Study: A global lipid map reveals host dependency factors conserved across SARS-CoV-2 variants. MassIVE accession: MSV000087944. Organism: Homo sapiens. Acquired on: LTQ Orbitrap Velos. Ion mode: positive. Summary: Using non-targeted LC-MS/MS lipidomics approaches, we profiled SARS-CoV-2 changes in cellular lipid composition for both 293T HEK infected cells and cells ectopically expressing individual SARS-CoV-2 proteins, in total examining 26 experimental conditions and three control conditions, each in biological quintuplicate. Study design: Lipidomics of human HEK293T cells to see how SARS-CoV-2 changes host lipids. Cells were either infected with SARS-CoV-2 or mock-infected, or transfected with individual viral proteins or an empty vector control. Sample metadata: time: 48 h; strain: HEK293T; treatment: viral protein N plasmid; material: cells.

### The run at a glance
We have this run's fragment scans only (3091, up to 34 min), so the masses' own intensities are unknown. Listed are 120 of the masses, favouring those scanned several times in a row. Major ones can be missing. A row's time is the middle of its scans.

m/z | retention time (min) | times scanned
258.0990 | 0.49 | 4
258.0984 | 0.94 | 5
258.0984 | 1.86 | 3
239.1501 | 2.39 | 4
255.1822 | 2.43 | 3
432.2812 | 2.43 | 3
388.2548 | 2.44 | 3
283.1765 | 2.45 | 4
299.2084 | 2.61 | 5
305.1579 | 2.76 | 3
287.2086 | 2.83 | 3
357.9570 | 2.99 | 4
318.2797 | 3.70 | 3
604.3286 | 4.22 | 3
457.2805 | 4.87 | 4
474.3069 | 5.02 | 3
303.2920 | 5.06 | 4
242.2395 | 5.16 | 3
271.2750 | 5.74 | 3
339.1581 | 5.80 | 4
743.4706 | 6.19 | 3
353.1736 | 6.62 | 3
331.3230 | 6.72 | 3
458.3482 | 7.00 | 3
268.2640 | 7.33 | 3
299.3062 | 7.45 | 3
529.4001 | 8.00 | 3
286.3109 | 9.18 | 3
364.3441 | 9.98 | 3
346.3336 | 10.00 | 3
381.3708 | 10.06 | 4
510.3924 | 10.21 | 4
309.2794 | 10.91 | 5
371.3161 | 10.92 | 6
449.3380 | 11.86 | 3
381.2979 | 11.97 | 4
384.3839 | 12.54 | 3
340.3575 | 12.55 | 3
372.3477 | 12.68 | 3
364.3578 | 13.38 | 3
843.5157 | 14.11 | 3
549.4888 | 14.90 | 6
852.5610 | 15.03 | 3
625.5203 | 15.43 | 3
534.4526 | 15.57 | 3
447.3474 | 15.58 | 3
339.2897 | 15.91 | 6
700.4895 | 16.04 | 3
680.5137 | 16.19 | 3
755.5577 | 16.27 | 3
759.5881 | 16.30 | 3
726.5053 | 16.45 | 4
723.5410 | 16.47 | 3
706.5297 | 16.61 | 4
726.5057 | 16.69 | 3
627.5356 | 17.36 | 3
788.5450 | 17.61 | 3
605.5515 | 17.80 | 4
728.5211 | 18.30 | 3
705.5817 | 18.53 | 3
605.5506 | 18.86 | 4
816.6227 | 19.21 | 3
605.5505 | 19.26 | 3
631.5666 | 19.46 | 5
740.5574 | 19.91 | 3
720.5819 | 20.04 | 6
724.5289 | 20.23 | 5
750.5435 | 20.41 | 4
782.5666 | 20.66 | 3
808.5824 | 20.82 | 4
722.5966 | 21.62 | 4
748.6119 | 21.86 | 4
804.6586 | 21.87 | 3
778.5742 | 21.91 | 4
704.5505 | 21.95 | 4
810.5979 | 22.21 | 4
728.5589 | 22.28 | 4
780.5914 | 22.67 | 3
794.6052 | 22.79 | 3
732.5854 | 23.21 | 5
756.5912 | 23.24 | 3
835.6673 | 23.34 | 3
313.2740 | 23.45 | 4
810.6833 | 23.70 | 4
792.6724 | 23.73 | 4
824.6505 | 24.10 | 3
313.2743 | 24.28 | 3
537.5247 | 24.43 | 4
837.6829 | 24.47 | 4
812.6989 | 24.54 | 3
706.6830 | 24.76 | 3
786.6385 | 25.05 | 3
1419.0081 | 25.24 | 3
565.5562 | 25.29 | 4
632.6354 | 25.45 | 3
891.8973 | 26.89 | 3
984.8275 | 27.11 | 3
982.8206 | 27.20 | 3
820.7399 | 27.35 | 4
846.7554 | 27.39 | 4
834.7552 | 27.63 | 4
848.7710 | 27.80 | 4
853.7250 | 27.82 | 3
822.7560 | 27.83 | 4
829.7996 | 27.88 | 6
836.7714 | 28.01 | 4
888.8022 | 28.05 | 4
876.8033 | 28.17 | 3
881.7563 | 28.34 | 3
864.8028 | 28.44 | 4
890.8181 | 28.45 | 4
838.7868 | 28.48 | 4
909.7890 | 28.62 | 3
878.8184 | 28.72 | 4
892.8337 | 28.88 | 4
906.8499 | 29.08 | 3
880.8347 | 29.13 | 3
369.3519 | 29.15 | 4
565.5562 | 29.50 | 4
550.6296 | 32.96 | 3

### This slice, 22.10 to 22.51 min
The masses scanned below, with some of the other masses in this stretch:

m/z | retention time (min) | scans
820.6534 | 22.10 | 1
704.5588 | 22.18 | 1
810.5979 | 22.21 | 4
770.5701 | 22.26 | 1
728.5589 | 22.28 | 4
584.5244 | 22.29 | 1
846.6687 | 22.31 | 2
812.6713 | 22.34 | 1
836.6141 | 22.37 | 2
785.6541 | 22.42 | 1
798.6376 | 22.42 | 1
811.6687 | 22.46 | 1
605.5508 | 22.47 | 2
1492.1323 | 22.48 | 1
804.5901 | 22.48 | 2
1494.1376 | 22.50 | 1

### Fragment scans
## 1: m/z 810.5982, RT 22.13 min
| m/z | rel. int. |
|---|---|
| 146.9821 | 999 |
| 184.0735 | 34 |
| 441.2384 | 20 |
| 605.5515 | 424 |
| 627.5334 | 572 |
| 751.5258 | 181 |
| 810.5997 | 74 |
Mass differences fit C3H9N to 751.5258. The ion is C44H86NNaO8P+. This scan alone may not settle the call.

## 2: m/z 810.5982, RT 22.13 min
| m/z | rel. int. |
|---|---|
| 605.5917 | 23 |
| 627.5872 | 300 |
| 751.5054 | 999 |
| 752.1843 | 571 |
The ion is C44H86NNaO8P+. This scan alone may not settle the call.

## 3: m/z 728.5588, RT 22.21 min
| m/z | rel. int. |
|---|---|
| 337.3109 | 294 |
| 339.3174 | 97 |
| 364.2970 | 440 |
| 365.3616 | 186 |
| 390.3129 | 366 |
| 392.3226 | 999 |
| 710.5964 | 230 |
Tentative composition C41H79NO7P+. This scan alone may not settle the call.

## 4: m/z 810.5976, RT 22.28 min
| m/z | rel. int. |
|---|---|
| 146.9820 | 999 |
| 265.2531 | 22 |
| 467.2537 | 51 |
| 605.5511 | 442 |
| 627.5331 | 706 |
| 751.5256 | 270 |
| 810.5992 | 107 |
Mass differences fit C3H9N to 751.5256. Tentative composition C44H86NNaO8P+. This scan alone may not settle the call.

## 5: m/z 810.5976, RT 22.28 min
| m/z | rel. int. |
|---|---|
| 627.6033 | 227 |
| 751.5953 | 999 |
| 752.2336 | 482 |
Tentative composition C44H86NNaO8P+. This scan alone may not settle the call.

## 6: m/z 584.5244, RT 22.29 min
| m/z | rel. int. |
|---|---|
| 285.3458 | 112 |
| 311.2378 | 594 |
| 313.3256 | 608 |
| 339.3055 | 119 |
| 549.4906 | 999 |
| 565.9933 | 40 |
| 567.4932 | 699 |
Tentative composition C35H70NO5+.

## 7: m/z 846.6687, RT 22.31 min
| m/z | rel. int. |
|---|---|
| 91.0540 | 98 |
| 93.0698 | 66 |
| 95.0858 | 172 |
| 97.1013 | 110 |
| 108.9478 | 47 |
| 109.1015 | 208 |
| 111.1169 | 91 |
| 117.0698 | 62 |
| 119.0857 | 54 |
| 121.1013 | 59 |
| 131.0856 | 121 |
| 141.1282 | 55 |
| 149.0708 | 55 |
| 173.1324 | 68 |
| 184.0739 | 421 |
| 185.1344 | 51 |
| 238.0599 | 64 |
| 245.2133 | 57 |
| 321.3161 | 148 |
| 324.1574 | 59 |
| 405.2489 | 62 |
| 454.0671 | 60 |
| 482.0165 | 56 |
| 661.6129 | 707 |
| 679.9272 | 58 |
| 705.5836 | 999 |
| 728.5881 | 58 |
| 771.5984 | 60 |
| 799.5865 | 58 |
Fragments with one fitting formula: 131.0856 C10H11+, 109.1015 C8H13+, 97.1013 C7H13+, 95.0858 C7H11+, 91.0540 C7H7+. No formula scored well. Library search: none.

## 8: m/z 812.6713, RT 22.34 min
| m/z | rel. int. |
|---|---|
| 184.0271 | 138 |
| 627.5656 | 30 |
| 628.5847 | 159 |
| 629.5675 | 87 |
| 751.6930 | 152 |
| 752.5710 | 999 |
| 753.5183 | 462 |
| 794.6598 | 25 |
Tentative composition C47H92N2O6P+. What was isolated is the M+1 isotope of that ion.

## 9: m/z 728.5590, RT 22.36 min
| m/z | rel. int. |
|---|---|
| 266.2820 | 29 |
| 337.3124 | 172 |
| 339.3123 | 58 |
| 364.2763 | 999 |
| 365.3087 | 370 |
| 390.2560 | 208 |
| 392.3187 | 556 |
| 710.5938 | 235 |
The ion is C41H79NO7P+. Class: Glycerophospholipids. This scan alone may not settle the call.

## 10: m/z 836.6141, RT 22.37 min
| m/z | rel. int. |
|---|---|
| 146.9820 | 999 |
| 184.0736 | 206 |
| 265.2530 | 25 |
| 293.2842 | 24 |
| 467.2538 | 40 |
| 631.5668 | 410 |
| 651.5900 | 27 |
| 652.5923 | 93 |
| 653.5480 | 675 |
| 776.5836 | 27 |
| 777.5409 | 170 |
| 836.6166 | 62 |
Mass differences fit C3H9N to 777.5409. Ion C46H88NNaO8P+, likely [M+Na]+ of C46H88NO8P; structure open. Class: Glycerophospholipids. This scan alone may not settle the call.

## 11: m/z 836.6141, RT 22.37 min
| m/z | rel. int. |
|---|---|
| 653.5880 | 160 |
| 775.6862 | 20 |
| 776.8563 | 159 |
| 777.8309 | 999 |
Tentative composition C46H88NNaO8P+. This scan alone may not settle the call. Much of the strong signal is not assigned to this ion.

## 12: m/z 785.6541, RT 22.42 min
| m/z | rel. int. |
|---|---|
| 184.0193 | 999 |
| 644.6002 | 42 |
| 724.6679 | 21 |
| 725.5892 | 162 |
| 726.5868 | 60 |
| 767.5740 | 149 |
Tentative composition C45H90N2O6P+. This scan alone may not settle the call.

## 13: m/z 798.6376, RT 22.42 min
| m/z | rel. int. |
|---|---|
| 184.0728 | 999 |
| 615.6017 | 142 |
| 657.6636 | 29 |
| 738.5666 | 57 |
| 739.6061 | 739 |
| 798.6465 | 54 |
Lipid: PC O-38:3 (C46H88NO7P, [M+H]+).

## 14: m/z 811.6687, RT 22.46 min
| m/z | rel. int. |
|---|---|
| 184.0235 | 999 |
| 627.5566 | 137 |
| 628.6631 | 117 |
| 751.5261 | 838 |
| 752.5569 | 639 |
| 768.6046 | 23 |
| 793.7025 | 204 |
Tentative composition C47H92N2O6P+. This scan alone may not settle the call. Much of the strong signal is not assigned to this ion.

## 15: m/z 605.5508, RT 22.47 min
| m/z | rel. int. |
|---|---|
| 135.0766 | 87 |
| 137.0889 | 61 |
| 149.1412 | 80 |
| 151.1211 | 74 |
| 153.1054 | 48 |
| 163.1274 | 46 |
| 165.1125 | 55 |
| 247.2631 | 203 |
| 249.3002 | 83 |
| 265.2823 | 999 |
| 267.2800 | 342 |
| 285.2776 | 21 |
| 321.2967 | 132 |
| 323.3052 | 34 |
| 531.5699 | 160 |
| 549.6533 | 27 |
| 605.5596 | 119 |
Tentative composition C39H73O4+. This scan alone may not settle the call. Much of the strong signal is not assigned to this ion.

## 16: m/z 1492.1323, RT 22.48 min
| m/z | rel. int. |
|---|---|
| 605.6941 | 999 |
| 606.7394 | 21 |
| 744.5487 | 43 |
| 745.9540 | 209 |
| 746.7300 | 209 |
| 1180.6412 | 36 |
The ion is C82H161N2O16P2+. This ion alone may not settle the call. Much of the strong signal is not assigned to this ion.

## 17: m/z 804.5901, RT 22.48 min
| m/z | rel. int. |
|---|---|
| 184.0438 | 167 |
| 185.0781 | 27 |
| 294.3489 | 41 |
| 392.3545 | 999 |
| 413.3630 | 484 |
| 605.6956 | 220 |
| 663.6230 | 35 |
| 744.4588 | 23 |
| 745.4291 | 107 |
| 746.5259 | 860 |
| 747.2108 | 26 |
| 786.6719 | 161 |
The ion is C47H83NO7P+. Class: Glycerophospholipids. This scan alone may not settle the call.

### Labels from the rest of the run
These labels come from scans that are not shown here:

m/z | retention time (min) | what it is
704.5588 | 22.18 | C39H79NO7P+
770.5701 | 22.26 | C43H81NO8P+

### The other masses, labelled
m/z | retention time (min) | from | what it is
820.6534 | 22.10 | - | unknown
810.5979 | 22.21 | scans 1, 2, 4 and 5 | probably C44H86NNaO8P+
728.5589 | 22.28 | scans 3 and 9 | tentatively C41H79NO7P+
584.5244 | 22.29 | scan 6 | tentatively C35H70NO5+
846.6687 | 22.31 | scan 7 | unknown
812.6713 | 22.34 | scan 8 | perhaps an isotope peak of C47H92N2O6P+
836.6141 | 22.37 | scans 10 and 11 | probably C46H88NO8P [M+Na]+
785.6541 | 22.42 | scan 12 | tentatively C45H90N2O6P+
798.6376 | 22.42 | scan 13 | PC O-38:3, C46H88NO7P [M+H]+
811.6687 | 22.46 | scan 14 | tentatively C47H92N2O6P+ (the spectrum may be mixed)
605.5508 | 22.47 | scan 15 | tentatively C39H73O4+ (the spectrum may be mixed)
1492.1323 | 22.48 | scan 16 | probably C82H161N2O16P2+ (the spectrum may be mixed)
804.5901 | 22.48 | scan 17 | probably C47H83NO7P+
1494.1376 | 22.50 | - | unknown